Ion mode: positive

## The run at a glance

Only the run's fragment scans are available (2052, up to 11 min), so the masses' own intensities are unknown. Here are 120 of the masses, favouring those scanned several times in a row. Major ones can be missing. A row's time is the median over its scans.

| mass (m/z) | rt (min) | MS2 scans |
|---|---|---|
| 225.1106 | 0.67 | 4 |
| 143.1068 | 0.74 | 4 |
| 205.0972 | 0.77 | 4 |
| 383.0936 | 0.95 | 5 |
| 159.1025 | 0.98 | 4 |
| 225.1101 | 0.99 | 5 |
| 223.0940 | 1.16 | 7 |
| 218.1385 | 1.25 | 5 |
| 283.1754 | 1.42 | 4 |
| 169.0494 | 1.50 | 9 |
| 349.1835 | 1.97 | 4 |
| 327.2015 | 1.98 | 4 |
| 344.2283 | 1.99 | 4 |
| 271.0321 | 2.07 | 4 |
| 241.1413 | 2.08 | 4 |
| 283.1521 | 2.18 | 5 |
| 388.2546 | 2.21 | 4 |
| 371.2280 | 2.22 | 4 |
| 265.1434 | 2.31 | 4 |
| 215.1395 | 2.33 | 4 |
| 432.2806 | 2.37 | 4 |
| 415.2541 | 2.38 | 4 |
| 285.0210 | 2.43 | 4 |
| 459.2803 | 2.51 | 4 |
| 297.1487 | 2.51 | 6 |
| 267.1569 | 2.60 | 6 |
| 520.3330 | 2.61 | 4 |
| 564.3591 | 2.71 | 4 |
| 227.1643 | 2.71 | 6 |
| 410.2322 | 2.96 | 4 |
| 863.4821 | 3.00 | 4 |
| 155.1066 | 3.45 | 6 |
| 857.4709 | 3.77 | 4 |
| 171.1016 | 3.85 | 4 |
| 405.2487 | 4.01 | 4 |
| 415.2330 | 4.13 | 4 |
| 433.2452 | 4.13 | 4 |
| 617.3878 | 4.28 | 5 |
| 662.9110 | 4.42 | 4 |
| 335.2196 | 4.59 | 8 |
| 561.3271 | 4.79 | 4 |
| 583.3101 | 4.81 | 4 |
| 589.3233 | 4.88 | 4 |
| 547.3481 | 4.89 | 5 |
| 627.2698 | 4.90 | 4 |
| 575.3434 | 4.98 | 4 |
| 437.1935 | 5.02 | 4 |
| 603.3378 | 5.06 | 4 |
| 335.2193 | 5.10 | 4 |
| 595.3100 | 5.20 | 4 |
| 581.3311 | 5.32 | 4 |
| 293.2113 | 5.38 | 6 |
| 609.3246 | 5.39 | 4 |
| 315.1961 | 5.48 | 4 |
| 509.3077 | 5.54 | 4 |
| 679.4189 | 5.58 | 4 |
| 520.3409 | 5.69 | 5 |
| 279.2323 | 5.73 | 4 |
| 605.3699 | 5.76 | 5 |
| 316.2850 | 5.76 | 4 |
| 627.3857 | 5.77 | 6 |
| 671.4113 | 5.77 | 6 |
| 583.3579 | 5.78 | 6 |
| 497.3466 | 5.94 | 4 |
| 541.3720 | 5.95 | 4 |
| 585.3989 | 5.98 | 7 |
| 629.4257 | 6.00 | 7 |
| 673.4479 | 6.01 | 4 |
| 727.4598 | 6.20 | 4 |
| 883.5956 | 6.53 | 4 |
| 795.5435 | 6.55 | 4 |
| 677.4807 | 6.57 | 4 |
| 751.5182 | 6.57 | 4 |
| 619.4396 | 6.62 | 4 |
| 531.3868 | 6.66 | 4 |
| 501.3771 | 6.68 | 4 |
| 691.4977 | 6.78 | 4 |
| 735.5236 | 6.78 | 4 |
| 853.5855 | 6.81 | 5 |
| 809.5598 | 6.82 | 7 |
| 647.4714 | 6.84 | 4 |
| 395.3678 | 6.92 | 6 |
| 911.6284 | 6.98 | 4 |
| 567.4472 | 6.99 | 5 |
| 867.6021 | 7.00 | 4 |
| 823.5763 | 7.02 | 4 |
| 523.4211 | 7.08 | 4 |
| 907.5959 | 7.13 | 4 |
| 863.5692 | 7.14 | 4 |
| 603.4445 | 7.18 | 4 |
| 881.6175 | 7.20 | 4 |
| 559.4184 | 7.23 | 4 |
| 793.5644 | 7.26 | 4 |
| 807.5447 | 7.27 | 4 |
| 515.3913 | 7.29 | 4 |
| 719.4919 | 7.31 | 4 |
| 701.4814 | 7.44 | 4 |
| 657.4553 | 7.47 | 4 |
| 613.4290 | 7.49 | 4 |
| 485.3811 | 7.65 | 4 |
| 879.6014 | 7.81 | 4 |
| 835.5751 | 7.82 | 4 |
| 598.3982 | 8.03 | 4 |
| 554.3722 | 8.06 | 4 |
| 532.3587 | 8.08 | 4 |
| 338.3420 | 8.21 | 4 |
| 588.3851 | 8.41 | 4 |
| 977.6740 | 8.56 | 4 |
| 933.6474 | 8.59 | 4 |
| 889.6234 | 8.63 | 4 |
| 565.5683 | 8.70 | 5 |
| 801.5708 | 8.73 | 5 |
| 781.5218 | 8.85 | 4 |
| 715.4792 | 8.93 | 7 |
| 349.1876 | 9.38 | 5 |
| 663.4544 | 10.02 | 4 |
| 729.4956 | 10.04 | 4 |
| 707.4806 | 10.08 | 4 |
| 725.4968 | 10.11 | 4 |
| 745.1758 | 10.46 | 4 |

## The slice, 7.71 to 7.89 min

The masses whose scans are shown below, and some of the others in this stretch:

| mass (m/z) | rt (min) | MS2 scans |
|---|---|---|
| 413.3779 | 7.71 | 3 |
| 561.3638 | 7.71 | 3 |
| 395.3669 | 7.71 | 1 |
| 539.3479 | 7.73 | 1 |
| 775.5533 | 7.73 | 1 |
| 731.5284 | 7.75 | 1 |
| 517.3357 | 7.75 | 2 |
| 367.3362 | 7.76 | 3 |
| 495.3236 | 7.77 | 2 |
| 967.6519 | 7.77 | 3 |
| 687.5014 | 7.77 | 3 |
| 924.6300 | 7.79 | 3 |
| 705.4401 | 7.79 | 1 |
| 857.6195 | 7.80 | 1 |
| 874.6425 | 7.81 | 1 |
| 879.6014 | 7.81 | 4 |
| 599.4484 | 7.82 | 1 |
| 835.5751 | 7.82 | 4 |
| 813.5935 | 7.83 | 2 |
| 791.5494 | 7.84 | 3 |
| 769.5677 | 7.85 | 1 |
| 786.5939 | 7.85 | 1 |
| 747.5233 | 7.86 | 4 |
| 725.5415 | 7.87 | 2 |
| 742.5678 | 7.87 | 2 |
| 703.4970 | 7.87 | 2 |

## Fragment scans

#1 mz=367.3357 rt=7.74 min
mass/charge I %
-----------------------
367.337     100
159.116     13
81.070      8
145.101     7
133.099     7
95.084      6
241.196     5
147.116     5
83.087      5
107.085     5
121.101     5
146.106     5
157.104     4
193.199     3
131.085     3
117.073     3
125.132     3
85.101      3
Tentatively cholest-5-ene-3beta,24-diol, CC(C)C(O)CCC(C)C1CCC2C3CC=C4CC(O)CCC4(C)C3CCC12C or a related isomer (C27H46O2, [M+H-2H2O]+).

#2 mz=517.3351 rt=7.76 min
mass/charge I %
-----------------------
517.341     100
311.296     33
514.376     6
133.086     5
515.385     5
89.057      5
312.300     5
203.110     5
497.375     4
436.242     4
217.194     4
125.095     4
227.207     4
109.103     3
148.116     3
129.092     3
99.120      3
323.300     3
By mass alone: 133.086 C6H13O3+.

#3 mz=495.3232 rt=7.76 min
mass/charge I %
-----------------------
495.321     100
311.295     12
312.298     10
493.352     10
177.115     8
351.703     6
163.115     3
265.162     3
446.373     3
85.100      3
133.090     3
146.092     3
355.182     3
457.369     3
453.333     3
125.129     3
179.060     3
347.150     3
By mass alone: 146.092 C5H12N3O2+.

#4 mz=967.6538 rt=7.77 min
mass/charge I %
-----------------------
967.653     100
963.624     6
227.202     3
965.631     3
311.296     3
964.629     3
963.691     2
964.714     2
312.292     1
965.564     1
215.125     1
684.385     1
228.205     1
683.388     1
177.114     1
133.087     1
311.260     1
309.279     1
Tentative composition C48H96NaO17+. This ion alone may not settle the call.

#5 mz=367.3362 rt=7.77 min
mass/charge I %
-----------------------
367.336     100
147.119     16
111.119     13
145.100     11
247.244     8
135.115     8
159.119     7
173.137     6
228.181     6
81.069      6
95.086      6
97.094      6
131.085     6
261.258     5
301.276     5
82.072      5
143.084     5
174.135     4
Tentative composition C27H43+.

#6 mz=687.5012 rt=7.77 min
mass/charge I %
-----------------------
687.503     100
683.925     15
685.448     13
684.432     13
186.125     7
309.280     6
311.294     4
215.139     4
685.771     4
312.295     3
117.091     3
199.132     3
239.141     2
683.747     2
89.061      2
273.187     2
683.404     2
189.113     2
By mass alone: 117.091 C6H13O2+.

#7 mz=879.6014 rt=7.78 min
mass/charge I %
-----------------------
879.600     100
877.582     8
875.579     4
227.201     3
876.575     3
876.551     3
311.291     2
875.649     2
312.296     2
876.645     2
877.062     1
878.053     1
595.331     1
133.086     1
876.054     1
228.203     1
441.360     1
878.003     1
Tentative composition C44H88NaO15+. This ion alone may not settle the call.

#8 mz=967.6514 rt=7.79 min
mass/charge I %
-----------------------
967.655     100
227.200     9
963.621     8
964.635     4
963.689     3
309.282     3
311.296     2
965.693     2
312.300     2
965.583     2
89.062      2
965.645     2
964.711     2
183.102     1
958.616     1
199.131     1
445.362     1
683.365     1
Tentative composition C48H96NaO17+. This ion alone may not settle the call.

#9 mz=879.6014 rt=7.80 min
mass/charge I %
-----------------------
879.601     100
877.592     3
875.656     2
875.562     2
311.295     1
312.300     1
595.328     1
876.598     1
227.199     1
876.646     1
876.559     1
Tentative composition C44H88NaO15+. This ion alone may not settle the call.

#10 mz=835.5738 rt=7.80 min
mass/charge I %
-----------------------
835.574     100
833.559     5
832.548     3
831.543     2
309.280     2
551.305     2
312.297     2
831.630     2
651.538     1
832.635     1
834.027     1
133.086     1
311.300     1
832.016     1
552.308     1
Tentative composition C42H84NaO14+. This ion alone may not settle the call.

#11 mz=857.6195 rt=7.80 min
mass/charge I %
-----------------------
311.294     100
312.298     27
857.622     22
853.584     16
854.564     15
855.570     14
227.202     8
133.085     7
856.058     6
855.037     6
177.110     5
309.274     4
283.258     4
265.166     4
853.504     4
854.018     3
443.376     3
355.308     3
Tentative composition C44H89O15+. This scan alone may not settle the call. (p = 0.72).
Assigned peaks:
857.622 C44H89O15+ (precursor)
311.294 C20H39O2+
133.085 C6H13O3+
Ranked candidates for C44H88O15 [M+H]+:
CCCCCCCCCCCCCCCCCC(=O)OCCOCCOCCOCCOCCOCCOCCOCCOCCOCCOCCOCCOCCO (in silico) 12%
other 88%

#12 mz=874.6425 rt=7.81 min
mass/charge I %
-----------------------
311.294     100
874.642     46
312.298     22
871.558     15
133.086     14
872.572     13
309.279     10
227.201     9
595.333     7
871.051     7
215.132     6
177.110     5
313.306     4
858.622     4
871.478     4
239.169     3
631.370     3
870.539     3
Ion C44H92NO15+, likely [M+NH4]+ of C44H88O15; structure open. This scan alone may not settle the call. (p = 0.80).
Assigned peaks:
874.642 C44H92NO15+ (precursor)
311.294 C20H39O2+
309.279 C20H37O2+
133.086 C6H13O3+
Ranked candidates for C44H88O15 [M+NH4]+:
CCCCCCCCCCCCCCCCCC(=O)OCCOCCOCCOCCOCCOCCOCCOCCOCCOCCOCCOCCOCCO (in silico) 16%
other 84%

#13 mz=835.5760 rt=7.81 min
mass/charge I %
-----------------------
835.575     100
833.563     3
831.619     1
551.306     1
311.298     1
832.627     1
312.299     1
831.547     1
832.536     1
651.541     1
Tentative composition C42H84NaO14+. This ion alone may not settle the call.

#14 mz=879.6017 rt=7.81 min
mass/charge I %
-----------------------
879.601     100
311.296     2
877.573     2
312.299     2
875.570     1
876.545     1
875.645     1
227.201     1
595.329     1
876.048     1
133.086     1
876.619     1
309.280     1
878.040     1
Tentative composition C44H88NaO15+. This ion alone may not settle the call.

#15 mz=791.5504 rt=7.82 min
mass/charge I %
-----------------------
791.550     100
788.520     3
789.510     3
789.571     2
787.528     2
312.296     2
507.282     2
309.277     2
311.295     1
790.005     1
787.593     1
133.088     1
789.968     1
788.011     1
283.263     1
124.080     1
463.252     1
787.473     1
Tentative composition C41H80N2O10P+. This scan alone may not settle the call.

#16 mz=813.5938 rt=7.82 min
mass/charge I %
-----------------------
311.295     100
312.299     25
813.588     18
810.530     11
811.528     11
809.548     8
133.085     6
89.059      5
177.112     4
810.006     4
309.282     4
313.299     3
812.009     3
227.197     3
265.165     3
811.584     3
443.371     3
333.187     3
Tentatively CCCCCCCCCCCCCCCCCC(=O)OCCOCCOCCOCCOCCOCCOCCOCCOCCOCCOCCOCCO or a related isomer (C42H84O14, [M+H]+). (p = 0.58).
Assigned peaks:
813.588 C42H85O14+ (precursor)
311.295 C20H39O2+
177.112 C8H17O4+
133.085 C6H13O3+
89.059 C4H9O2+

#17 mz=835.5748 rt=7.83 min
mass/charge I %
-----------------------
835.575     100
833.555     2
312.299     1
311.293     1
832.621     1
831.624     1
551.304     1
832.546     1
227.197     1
Comes out with scan 16, and the two masses fit one molecule, C42H84O14, as [M+H]+ there and [M+Na]+ here. So this ion is probably C42H84NaO14+.

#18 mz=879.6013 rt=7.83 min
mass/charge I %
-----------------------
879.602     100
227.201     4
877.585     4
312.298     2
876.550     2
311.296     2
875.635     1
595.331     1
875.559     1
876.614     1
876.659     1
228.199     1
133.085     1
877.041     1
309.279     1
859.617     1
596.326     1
Tentative composition C44H88NaO15+. This ion alone may not settle the call.

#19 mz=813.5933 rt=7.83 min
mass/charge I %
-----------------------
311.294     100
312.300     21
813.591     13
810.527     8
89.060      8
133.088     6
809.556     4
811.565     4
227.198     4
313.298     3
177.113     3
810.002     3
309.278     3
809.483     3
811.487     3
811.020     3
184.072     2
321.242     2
Tentatively CCCCCCCCCCCCCCCCCC(=O)OCCOCCOCCOCCOCCOCCOCCOCCOCCOCCOCCOCCO or a related isomer (C42H84O14, [M+H]+). This scan alone may not settle the call. (p = 0.54).
Assigned peaks:
813.591 C42H85O14+ (precursor)
311.294 C20H39O2+
89.060 C4H9O2+

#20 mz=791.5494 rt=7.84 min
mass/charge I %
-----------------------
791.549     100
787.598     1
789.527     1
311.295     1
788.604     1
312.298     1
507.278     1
Composition C40H80NaO13+; not identified further. This ion alone may not settle the call.

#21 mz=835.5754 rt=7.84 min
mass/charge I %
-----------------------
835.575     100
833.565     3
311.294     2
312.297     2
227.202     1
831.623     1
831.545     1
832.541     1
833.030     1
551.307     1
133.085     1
Appears at about the same time as scan 16, and the two masses fit one molecule, C42H84O14, as [M+H]+ there and [M+Na]+ here. That would make the ion C42H84NaO14+.

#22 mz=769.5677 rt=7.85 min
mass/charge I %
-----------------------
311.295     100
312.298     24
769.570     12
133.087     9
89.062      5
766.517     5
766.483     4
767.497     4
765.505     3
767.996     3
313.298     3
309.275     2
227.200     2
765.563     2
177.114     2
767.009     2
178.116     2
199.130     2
Ion C40H81O13+, likely [M+H]+ of C40H80O13; structure open. This scan alone may not settle the call. (p = 0.81).
Assigned peaks:
769.570 C40H81O13+ (precursor)
311.295 C20H39O2+
Ranked candidates for C40H80O13 [M+H]+:
CCCCCCCCCCCCCCCCCC(=O)OCCOCCOCCOCCOCCOCCOCCOCCOCCOCCOCCO 38%
other 62%

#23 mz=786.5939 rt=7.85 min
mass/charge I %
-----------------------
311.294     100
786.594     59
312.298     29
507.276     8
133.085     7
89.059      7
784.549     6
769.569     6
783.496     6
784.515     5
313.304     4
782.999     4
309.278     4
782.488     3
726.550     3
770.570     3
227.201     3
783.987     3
Comes out with scan 22, and the two masses fit one molecule, C40H80O13, as [M+H]+ there and [M+NH4]+ here. Tentatively CCCCCCCCCCCCCCCCCC(=O)OCCOCCOCCOCCOCCOCCOCCOCCOCCOCCOCCO or a related isomer (C40H80O13, [M+NH4]+). (p = 0.63).
Assigned peaks:
786.594 C40H84NO13+ (precursor)
769.569 C40H81O13+ loss of NH3
311.294 C20H39O2+
133.085 C6H13O3+
89.059 C4H9O2+

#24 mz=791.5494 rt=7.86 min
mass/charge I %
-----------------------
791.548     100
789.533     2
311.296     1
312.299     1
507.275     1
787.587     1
Appears at about the same time as scan 23, and together they fit one molecule, C40H80O13, as [M+NH4]+ there and [M+Na]+ here. The ion is then C40H80NaO13+.

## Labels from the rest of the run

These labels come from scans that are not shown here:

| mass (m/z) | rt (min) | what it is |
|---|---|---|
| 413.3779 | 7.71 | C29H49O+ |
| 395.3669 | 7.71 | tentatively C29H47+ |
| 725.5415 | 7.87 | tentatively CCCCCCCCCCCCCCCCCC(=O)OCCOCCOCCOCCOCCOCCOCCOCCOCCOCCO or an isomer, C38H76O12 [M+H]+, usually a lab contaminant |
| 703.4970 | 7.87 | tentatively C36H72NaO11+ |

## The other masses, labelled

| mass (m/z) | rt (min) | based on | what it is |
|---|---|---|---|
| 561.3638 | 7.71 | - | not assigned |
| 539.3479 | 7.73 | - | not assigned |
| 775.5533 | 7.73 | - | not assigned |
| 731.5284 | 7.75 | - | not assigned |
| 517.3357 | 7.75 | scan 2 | not assigned |
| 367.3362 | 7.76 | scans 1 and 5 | tentatively cholest-5-ene-3beta,24-diol or an isomer, C27H46O2 [M+H-2H2O]+ |
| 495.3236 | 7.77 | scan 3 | not assigned |
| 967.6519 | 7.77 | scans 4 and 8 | tentatively C48H96NaO17+ |
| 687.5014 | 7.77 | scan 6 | not assigned |
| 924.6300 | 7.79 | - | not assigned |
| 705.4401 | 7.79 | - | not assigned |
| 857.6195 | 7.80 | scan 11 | tentatively C44H89O15+ |
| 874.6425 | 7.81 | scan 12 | probably C44H88O15 [M+NH4]+ |
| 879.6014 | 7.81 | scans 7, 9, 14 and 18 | tentatively C44H88NaO15+ |
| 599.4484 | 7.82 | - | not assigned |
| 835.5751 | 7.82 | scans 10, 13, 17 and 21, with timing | probably [M+Na]+ of the molecule that gives 813.5935 (C42H84O14), usually a lab contaminant |
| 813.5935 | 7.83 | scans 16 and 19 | tentatively CCCCCCCCCCCCCCCCCC(=O)OCCOCCOCCOCCOCCOCCOCCOCCOCCOCCOCCOCCO or an isomer, C42H84O14 [M+H]+, usually a lab contaminant |
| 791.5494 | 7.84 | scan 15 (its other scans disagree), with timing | tentatively C41H80N2O10P+, though it may just be [M+Na]+ of the molecule that gives 786.5939 (C40H80O13), usually a lab contaminant |
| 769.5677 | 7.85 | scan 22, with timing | probably [M+H]+ of the molecule that gives 786.5939 (C40H80O13), usually a lab contaminant |
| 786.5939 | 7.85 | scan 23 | tentatively CCCCCCCCCCCCCCCCCC(=O)OCCOCCOCCOCCOCCOCCOCCOCCOCCOCCOCCO or an isomer, C40H80O13 [M+NH4]+, usually a lab contaminant |
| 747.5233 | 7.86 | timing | probably [M+Na]+ of the molecule that gives 725.5415 (C38H76O12), usually a lab contaminant |
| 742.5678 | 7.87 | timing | probably [M+NH4]+ of the molecule that gives 725.5415 (C38H76O12), usually a lab contaminant |

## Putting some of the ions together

- At 7.83 min, 2 masses probably come from one molecule, tentatively CCCCCCCCCCCCCCCCCC(=O)OCCOCCOCCOCCOCCOCCOCCOCCOCCOCCOCCOCCO or an isomer (C42H84O14), usually a lab contaminant: 813.5935 [M+H]+ and 835.5751 [M+Na]+.
- At 7.85 min, 2 masses probably come from one molecule, tentatively CCCCCCCCCCCCCCCCCC(=O)OCCOCCOCCOCCOCCOCCOCCOCCOCCOCCOCCO or an isomer (C40H80O13), usually a lab contaminant: 786.5939 [M+NH4]+ and 769.5677 [M+H]+.
- At 7.87 min, 3 masses probably come from one molecule, tentatively CCCCCCCCCCCCCCCCCC(=O)OCCOCCOCCOCCOCCOCCOCCOCCOCCOCCO or an isomer (C38H76O12), usually a lab contaminant: 725.5415 [M+H]+, 747.5233 [M+Na]+ and 742.5678 [M+NH4]+.